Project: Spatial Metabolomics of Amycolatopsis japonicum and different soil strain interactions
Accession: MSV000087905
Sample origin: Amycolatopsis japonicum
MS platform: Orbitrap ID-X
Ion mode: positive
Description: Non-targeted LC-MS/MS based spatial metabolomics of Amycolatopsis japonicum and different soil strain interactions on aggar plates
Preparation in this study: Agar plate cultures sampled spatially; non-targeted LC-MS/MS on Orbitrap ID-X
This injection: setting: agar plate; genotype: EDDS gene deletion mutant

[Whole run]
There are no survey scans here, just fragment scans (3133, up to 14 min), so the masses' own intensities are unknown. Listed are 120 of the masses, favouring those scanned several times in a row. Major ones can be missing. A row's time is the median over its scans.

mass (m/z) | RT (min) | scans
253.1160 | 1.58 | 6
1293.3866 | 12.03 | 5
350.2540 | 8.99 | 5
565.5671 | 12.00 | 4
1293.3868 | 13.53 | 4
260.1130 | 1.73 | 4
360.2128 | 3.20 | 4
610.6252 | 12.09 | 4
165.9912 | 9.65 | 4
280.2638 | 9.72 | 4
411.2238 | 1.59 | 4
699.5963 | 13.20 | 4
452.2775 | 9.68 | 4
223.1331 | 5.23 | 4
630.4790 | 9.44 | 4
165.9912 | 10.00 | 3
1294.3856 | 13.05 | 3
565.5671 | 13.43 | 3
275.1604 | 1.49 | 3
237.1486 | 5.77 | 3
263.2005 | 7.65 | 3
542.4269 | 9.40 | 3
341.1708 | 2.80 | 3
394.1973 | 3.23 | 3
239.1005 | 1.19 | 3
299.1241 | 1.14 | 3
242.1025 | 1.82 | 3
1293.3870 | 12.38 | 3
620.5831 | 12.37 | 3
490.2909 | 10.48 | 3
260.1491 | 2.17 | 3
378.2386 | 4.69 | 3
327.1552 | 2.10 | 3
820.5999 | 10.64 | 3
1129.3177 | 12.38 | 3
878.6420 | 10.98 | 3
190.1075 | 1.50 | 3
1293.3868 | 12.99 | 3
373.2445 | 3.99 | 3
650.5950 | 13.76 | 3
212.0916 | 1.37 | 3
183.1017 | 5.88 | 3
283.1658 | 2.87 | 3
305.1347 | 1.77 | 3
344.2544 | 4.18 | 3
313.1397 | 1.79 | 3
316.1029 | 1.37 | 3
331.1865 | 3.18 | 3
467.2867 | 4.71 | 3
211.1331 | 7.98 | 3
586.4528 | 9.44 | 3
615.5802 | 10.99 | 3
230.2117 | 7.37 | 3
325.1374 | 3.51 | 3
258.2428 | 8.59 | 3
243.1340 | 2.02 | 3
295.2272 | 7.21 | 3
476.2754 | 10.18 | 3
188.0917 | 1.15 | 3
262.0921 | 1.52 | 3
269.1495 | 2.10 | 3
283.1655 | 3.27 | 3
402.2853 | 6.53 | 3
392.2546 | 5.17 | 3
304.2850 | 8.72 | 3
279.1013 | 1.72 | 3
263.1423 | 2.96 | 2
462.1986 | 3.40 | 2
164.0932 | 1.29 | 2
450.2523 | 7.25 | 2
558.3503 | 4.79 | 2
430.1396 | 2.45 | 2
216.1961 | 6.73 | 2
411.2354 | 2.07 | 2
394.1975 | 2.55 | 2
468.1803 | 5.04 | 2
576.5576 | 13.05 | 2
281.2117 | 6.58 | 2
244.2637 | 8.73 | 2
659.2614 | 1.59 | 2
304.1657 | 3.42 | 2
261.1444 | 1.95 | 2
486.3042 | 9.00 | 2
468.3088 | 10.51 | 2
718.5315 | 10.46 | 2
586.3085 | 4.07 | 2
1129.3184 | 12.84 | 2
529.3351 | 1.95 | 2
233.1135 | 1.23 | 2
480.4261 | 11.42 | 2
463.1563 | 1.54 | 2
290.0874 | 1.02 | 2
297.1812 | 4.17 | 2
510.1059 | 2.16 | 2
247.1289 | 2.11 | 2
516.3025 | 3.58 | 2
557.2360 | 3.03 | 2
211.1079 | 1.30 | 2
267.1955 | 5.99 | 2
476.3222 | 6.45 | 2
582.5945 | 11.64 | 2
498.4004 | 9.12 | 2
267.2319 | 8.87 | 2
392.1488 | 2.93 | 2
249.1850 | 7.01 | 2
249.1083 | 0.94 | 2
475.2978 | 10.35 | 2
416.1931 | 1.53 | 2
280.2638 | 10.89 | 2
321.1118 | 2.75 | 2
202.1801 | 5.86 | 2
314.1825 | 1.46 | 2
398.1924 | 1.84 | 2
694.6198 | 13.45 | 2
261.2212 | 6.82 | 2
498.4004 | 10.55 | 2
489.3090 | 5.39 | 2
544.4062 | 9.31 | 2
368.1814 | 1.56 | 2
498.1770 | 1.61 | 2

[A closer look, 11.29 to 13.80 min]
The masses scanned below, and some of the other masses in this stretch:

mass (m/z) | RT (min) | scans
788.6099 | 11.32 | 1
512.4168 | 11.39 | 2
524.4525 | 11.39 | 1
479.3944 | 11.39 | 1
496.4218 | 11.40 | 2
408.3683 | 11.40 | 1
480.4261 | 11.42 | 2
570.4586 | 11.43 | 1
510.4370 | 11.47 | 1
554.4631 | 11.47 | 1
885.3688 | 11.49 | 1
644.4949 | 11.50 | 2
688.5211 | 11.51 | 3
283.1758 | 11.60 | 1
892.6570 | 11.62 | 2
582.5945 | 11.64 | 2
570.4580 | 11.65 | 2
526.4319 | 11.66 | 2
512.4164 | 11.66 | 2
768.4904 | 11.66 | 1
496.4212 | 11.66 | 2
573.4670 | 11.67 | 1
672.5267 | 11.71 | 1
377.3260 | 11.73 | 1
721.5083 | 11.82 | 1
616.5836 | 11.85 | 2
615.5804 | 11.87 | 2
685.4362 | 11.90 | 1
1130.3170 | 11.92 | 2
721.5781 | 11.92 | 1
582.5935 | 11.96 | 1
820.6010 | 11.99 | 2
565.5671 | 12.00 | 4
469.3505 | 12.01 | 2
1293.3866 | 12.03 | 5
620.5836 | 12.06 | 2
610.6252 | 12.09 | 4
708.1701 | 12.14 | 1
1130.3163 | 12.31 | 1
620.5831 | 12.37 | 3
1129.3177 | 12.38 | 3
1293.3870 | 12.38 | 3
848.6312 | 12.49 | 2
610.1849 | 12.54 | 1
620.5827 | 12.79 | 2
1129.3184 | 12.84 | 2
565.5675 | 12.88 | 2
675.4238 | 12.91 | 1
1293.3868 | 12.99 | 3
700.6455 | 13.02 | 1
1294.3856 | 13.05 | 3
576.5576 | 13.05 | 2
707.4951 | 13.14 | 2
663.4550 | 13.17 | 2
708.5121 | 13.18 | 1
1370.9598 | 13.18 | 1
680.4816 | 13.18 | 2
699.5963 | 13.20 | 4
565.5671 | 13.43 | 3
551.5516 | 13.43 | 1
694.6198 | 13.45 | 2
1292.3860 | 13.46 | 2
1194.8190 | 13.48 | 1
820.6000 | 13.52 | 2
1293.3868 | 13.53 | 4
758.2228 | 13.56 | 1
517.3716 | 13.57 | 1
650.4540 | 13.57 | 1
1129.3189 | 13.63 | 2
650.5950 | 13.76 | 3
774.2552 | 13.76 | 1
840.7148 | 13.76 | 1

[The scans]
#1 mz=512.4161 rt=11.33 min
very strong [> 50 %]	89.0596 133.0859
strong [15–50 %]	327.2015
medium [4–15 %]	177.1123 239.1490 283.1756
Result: C26H58NO8+; most likely C26H54O8 as [M+NH4]+. No structure assigned. (p = 0.96). Likely class: Organooxygen compounds.
Fragment ions:
  89.0596: C4H9O2+
  133.0859: C6H13O3+
  177.1123: C8H17O4+
  239.1490: C10H23O6+
  283.1756: C12H27O7+
  327.2015: C14H31O8+

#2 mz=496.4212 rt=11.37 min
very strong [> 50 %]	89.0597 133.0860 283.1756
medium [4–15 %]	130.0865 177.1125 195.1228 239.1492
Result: C26H58NO7+; most likely C26H54O7 as [M+NH4]+. No structure assigned. (p = 0.92). Likely class: Organooxygen compounds.
Fragment ions:
  195.1228: C8H19O5+
  239.1492: C10H23O6+
  283.1756: C12H27O7+

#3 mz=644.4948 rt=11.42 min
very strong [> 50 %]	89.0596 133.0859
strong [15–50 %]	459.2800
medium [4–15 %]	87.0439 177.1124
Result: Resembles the [M+NH4]+ spectrum of Polidocanol (CCCCCCCCCCCCOCCOCCOCCOCCOCCOCCOCCOCCOCCO, m/z 600.4681); the precursor differs by +C2H4O. That gives C32H66O11 ([M+NH4]+). The scaffold is a hypothesis.
Fragment ions:
  87.0439: C4H7O2+
  89.0596: C4H9O2+
  133.0859: C6H13O3+
  177.1124: C8H17O4+
  459.2800: C20H43O11+

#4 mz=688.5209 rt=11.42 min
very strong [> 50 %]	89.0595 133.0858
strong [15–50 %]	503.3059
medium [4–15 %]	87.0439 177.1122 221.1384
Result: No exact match. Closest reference: Polidocanol, CCCCCCCCCCCCOCCOCCOCCOCCOCCOCCOCCOCCOCCO ([M+NH4]+ 600.4681), shifted by +88.0524 (+C4H8O2). Formula C34H70O12, [M+NH4]+. The scaffold is a hypothesis.
Fragment ions:
  87.0439: C4H7O2+
  89.0595: C4H9O2+
  133.0858: C6H13O3+
  177.1122: C8H17O4+
  221.1384: C10H21O5+
  503.3059: C22H47O12+

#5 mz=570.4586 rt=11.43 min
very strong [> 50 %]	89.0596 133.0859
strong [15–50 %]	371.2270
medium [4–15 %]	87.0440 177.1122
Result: C29H64NO9+; most likely C29H60O9 as [M+NH4]+. No structure assigned. (p = 0.96). Likely class: Organooxygen compounds.
Candidates for C29H60O9 [M+NH4]+, with the chance of each:
  0.26 CCCCCCCCCCCC(C)OCCOCCOCCOCCOCCOCCOCCOCCO
  0.14 CCCCCCCCCCCCCOCCOCCOCCOCCOCCOCCOCCOCCO
  0.04 CCCCCCCCCCC(CC)OCCOCCOCCOCCOCCOCCOCCOCCO (in silico)
  0.03 CCCCCCC(CCCCCC)OCCOCCOCCOCCOCCOCCOCCOCCO (in silico)
  0.53 something else
Fragment ions:
  87.0440: C4H7O2+
  89.0596: C4H9O2+
  133.0859: C6H13O3+
  177.1122: C8H17O4+
  371.2270: C16H35O9+

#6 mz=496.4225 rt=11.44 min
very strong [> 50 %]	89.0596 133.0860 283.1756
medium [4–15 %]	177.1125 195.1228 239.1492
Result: C26H58NO7+; most likely C26H54O7 as [M+NH4]+. No structure assigned. (p = 0.92). Likely class: Organooxygen compounds.
Fragment ions:
  195.1228: C8H19O5+
  239.1492: C10H23O6+
  283.1756: C12H27O7+

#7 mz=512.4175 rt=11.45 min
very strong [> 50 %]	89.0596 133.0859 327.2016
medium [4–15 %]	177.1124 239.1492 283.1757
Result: C26H58NO8+; most likely C26H54O8 as [M+NH4]+. No structure assigned. (p = 0.96). Likely class: Organooxygen compounds.
Fragment ions:
  89.0596: C4H9O2+
  133.0859: C6H13O3+
  177.1124: C8H17O4+
  239.1492: C10H23O6+
  283.1757: C12H27O7+
  327.2016: C14H31O8+

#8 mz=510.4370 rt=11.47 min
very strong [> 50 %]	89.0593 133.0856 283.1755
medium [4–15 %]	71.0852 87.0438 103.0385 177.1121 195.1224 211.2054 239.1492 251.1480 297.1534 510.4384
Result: C27H60NO7+; most likely C27H56O7 as [M+NH4]+. No structure assigned. (p = 0.96).
Candidates for C27H56O7 [M+NH4]+, with the chance of each:
  0.36 CCCCCCCCCCCCCCCOCCOCCOCCOCCOCCOCCO
  0.07 CCCCCCCCCCCCCC(C)OCCOCCOCCOCCOCCOCCO (in silico)
  0.57 something else
Fragment ions:
  71.0852: C5H11+
  87.0438: C4H7O2+
  103.0385: C4H7O3+
  195.1224: C8H19O5+
  211.2054: C14H27O+
  239.1492: C10H23O6+
  251.1480: C11H23O6+
  283.1755: C12H27O7+
  510.4384: C27H60NO7+ (precursor)

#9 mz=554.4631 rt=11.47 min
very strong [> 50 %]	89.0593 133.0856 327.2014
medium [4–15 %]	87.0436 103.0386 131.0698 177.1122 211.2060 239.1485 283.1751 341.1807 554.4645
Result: C29H64NO8+; most likely C29H60O8 as [M+NH4]+. No structure assigned. (p = 0.99).
Candidates for C29H60O8 [M+NH4]+, with the chance of each:
  0.24 CCCCCCCCCCCCCCCOCCOCCOCCOCCOCCOCCOCCO
  0.06 CCCCCCCCCCCCCC(C)OCCOCCOCCOCCOCCOCCOCCO (in silico)
  0.70 something else
Fragment ions:
  87.0436: C4H7O2+
  103.0386: C4H7O3+
  131.0698: C6H11O3+
  211.2060: C14H27O+
  239.1485: C10H23O6+
  283.1751: C12H27O7+
  327.2014: C14H31O8+
  554.4645: C29H64NO8+ (precursor)

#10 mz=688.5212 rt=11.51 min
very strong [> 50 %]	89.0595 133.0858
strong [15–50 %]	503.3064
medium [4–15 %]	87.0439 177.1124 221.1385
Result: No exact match. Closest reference: Polidocanol, CCCCCCCCCCCCOCCOCCOCCOCCOCCOCCOCCOCCOCCO ([M+NH4]+ 600.4681), shifted by +88.0524 (+C4H8O2). Likely C34H70O12, observed as [M+NH4]+. The link is tentative.
Fragment ions:
  87.0439: C4H7O2+
  89.0595: C4H9O2+
  133.0858: C6H13O3+
  177.1124: C8H17O4+
  221.1385: C10H21O5+
  503.3064: C22H47O12+

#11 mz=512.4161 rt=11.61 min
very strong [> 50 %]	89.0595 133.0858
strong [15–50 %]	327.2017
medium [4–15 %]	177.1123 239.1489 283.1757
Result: C26H58NO8+; most likely C26H54O8 as [M+NH4]+. No structure assigned. (p = 0.96). Likely class: Organooxygen compounds.
Fragment ions:
  89.0595: C4H9O2+
  133.0858: C6H13O3+
  177.1123: C8H17O4+
  239.1489: C10H23O6+
  283.1757: C12H27O7+
  327.2017: C14H31O8+

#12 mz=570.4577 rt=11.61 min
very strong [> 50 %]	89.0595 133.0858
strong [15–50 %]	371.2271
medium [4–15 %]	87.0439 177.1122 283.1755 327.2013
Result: C29H64NO9+; most likely C29H60O9 as [M+NH4]+. No structure assigned. (p = 0.96). Likely class: Organooxygen compounds.
Candidates for C29H60O9 [M+NH4]+, with the chance of each:
  0.26 CCCCCCCCCCCC(C)OCCOCCOCCOCCOCCOCCOCCOCCO
  0.14 CCCCCCCCCCCCCOCCOCCOCCOCCOCCOCCOCCOCCO
  0.04 CCCCCCCCCCC(CC)OCCOCCOCCOCCOCCOCCOCCOCCO (in silico)
  0.03 CCCCCCC(CCCCCC)OCCOCCOCCOCCOCCOCCOCCOCCO (in silico)
  0.53 something else
Fragment ions:
  87.0439: C4H7O2+
  89.0595: C4H9O2+
  133.0858: C6H13O3+
  177.1122: C8H17O4+
  283.1755: C12H27O7+
  327.2013: C14H31O8+
  371.2271: C16H35O9+

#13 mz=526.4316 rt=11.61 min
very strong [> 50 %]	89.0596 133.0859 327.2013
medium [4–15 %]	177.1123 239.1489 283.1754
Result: C27H60NO8+; most likely C27H56O8 as [M+NH4]+. No structure assigned. (p = 0.99). Likely class: Organooxygen compounds.
Candidates for C27H56O8 [M+NH4]+, with the chance of each:
  0.19 CCCCCCCCCCCCCOCCOCCOCCOCCOCCOCCOCCO
  0.10 CCCCCCCCCCCC(C)OCCOCCOCCOCCOCCOCCOCCO (in silico)
  0.71 something else
Fragment ions:
  239.1489: C10H23O6+
  283.1754: C12H27O7+
  327.2013: C14H31O8+

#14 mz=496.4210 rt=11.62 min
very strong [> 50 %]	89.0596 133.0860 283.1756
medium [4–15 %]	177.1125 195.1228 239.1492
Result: C26H58NO7+; most likely C26H54O7 as [M+NH4]+. No structure assigned. (p = 0.92). Likely class: Organooxygen compounds.
Fragment ions:
  195.1228: C8H19O5+
  239.1492: C10H23O6+
  283.1756: C12H27O7+

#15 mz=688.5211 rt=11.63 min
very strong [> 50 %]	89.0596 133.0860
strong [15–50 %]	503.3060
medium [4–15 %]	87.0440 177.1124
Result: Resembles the [M+NH4]+ spectrum of Polidocanol (CCCCCCCCCCCCOCCOCCOCCOCCOCCOCCOCCOCCOCCO, m/z 600.4681); the precursor differs by +C4H8O2. So [M+NH4]+ of C34H70O12. Treat the relationship as a lead only.
Fragment ions:
  87.0440: C4H7O2+
  89.0596: C4H9O2+
  133.0860: C6H13O3+
  177.1124: C8H17O4+
  503.3060: C22H47O12+

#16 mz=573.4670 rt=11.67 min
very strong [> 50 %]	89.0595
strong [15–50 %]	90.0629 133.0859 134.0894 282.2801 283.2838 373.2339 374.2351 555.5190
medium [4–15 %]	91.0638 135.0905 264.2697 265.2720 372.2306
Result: Tentative composition C28H65N2O9+. Another ion of the same compound would help confirm this.

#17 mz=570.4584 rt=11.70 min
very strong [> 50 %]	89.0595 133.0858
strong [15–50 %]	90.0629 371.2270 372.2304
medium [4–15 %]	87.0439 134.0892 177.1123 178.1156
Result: C29H64NO9+; most likely C29H60O9 as [M+NH4]+. No structure assigned. (p = 0.96). Likely class: Organooxygen compounds.
Candidates for C29H60O9 [M+NH4]+, with the chance of each:
  0.26 CCCCCCCCCCCC(C)OCCOCCOCCOCCOCCOCCOCCOCCO
  0.14 CCCCCCCCCCCCCOCCOCCOCCOCCOCCOCCOCCOCCO
  0.04 CCCCCCCCCCC(CC)OCCOCCOCCOCCOCCOCCOCCOCCO (in silico)
  0.03 CCCCCCC(CCCCCC)OCCOCCOCCOCCOCCOCCOCCOCCO (in silico)
  0.53 something else
Fragment ions:
  87.0439: C4H7O2+
  89.0595: C4H9O2+
  133.0858: C6H13O3+
  177.1123: C8H17O4+
  371.2270: C16H35O9+

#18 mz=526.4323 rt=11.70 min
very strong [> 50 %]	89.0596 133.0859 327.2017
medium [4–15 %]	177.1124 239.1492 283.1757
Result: C27H60NO8+; most likely C27H56O8 as [M+NH4]+. No structure assigned. (p = 0.99). Likely class: Organooxygen compounds.
Candidates for C27H56O8 [M+NH4]+, with the chance of each:
  0.19 CCCCCCCCCCCCCOCCOCCOCCOCCOCCOCCOCCO
  0.10 CCCCCCCCCCCC(C)OCCOCCOCCOCCOCCOCCOCCO (in silico)
  0.71 something else
Fragment ions:
  239.1492: C10H23O6+
  283.1757: C12H27O7+
  327.2017: C14H31O8+

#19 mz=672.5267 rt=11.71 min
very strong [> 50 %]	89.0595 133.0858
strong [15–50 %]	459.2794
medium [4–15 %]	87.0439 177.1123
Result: C34H74NO11+; most likely C34H70O11 as [M+NH4]+. No structure assigned. (p = 0.93). Likely class: Organooxygen compounds.
Candidates for C34H70O11 [M+NH4]+, with the chance of each:
  0.28 CCCCCCCCCCCCCCOCCOCCOCCOCCOCCOCCOCCOCCOCCOCCO
  0.05 CCCCCCCCCCCCC(C)OCCOCCOCCOCCOCCOCCOCCOCCOCCOCCO (in silico)
  0.67 something else
Fragment ions:
  87.0439: C4H7O2+
  89.0595: C4H9O2+
  133.0858: C6H13O3+
  177.1123: C8H17O4+
  459.2794: C20H43O11+

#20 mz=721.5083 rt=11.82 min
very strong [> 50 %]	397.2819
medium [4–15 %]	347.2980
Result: Tentative composition C36H74NaO12+. Another ion of the same compound would help confirm this.

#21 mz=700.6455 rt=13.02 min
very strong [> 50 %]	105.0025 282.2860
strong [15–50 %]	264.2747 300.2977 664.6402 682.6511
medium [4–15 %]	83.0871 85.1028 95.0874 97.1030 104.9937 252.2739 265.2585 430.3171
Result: Tentative composition C42H86NO6+. Much of the strong signal is not assigned to this ion.

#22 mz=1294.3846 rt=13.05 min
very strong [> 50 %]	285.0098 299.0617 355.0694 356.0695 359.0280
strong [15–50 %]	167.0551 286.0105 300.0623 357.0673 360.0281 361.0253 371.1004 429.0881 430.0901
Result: Likely siloxane background ion. (p = 0.95)

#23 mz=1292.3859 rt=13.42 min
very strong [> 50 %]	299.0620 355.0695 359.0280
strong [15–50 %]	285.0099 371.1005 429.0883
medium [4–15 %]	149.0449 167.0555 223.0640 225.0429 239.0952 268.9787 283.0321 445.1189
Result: Likely siloxane background ion. (p = 0.95)

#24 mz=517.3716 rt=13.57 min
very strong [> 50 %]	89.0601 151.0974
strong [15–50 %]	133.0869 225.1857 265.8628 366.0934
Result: Ion formula C26H54NaO8+; adduct and structure open. Another ion of the same compound would help confirm this.

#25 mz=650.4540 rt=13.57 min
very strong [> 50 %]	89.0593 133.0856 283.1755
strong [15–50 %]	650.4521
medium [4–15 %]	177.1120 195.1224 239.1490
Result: Low-mass fragments fit 133.0856 C6H13O3+, 89.0593 C4H9O2+. Commonly read as 133.0856 (polyethylene glycol unit), 89.0593 (polyethylene glycol unit), though other structures fit. No confident formula. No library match.

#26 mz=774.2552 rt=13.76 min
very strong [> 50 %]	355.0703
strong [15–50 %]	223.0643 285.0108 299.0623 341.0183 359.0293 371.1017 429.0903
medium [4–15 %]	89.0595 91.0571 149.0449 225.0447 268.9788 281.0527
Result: Low-mass fragments fit 89.0595 C4H9O2+. No confident formula. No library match.

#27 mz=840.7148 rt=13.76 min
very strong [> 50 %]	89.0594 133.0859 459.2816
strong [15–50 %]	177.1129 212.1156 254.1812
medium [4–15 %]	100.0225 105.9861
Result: Low-mass fragments fit 133.0859 C6H13O3+, 89.0594 C4H9O2+. Commonly read as 133.0859 (polyethylene glycol unit), 89.0594 (polyethylene glycol unit), though other structures fit. No confident formula. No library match.

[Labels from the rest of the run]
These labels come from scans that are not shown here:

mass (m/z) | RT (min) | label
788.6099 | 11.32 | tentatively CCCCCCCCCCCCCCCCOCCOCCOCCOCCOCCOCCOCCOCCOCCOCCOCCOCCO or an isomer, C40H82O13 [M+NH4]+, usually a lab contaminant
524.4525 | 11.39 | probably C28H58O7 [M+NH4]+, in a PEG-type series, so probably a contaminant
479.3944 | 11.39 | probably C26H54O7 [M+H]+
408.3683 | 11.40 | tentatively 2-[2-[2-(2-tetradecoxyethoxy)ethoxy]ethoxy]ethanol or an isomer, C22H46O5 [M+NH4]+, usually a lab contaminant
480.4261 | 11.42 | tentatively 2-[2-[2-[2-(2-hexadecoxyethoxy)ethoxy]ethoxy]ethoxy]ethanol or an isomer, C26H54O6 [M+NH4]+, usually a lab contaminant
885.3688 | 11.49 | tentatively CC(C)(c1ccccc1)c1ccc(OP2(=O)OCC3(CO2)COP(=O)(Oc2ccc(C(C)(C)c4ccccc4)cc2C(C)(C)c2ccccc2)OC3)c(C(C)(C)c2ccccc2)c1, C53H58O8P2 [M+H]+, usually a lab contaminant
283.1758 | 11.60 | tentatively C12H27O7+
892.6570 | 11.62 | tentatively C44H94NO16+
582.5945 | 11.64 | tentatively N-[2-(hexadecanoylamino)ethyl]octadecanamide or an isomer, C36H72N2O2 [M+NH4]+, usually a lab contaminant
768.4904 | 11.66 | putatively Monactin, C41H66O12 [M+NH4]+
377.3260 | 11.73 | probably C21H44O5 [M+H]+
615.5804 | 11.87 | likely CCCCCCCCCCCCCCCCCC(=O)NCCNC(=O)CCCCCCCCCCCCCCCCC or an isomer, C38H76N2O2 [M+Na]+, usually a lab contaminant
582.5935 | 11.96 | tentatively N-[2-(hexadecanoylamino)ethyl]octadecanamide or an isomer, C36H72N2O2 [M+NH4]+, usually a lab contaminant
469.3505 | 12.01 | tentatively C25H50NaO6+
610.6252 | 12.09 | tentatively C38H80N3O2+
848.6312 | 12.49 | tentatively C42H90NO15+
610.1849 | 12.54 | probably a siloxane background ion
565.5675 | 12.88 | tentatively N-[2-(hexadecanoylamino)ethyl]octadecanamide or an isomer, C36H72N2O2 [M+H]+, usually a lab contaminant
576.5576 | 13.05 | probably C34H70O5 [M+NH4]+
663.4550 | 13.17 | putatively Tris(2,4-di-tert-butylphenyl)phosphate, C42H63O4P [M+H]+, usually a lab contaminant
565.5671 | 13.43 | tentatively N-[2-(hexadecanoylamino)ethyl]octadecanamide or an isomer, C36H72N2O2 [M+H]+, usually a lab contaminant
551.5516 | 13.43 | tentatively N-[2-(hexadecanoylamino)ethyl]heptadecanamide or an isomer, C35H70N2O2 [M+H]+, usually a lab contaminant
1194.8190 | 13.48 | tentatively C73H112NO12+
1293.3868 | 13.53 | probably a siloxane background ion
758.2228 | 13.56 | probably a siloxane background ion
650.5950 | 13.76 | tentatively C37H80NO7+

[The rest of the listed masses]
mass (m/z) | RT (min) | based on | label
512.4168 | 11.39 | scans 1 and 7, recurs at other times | probably C26H54O8 [M+NH4]+ (perhaps background, or a peak's tail)
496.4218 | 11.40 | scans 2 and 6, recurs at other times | probably C26H54O7 [M+NH4]+ (perhaps background, or a peak's tail)
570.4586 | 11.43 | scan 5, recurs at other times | probably C29H60O9 [M+NH4]+ (perhaps background, or a peak's tail)
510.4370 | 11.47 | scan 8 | probably C27H56O7 [M+NH4]+, in a PEG-type series, so probably a contaminant
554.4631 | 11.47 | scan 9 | probably C29H60O8 [M+NH4]+, in a PEG-type series, so probably a contaminant
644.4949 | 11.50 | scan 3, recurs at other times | probably C32H66O11 [M+NH4]+ (perhaps background, or a peak's tail)
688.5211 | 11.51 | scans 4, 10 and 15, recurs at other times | probably C34H70O12 [M+NH4]+ (perhaps background, or a peak's tail)
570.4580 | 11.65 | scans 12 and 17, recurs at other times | probably C29H60O9 [M+NH4]+ (perhaps background, or a peak's tail)
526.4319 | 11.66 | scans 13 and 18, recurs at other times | probably C27H56O8 [M+NH4]+ (perhaps background, or a peak's tail)
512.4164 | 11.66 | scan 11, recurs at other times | probably C26H54O8 [M+NH4]+ (perhaps background, or a peak's tail)
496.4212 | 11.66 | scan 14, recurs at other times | probably C26H54O7 [M+NH4]+ (perhaps background, or a peak's tail)
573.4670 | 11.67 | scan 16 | tentatively C28H65N2O9+
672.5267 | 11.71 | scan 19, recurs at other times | probably C34H70O11 [M+NH4]+ (perhaps background, or a peak's tail)
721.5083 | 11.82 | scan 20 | tentatively C36H74NaO12+
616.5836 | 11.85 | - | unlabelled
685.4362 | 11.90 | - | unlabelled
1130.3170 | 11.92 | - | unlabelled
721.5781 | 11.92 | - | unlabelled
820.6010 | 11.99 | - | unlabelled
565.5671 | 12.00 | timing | probably [M+H]+ of the molecule that gives 582.5935 (tentatively N-[2-(hexadecanoylamino)ethyl]octadecanamide or an isomer), usually a lab contaminant
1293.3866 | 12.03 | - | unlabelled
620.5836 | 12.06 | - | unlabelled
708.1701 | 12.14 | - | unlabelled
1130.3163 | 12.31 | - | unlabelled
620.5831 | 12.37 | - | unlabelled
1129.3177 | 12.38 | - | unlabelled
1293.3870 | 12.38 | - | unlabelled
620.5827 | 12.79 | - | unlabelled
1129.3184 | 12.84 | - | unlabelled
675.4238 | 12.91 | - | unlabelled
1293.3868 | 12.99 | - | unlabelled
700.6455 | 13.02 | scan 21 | tentatively C42H86NO6+ (the spectrum may be mixed)
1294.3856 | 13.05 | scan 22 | probably a siloxane background ion
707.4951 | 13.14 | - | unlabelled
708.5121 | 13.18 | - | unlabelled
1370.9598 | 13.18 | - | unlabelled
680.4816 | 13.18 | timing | probably [M+NH4]+ of the molecule that gives 663.4550 (putatively Tris(2,4-di-tert-butylphenyl)phosphate), usually a lab contaminant
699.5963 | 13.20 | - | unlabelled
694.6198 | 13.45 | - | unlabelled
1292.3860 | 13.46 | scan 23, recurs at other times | probably a siloxane background ion (perhaps background, or a peak's tail)
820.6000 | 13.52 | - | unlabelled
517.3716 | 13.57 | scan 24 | probably C26H54NaO8+
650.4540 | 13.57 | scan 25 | unlabelled
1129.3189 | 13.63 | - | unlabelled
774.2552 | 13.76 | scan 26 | unlabelled
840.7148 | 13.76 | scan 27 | unlabelled

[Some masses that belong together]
- At 11.96 min, 2 masses probably come from one molecule, tentatively N-[2-(hexadecanoylamino)ethyl]octadecanamide or an isomer (C36H72N2O2), usually a lab contaminant: 582.5935 [M+NH4]+ and 565.5671 [M+H]+.
- At 13.17 min, 2 masses probably come from one molecule, putatively Tris(2,4-di-tert-butylphenyl)phosphate (C42H63O4P), usually a lab contaminant: 663.4550 [M+H]+ and 680.4816 [M+NH4]+.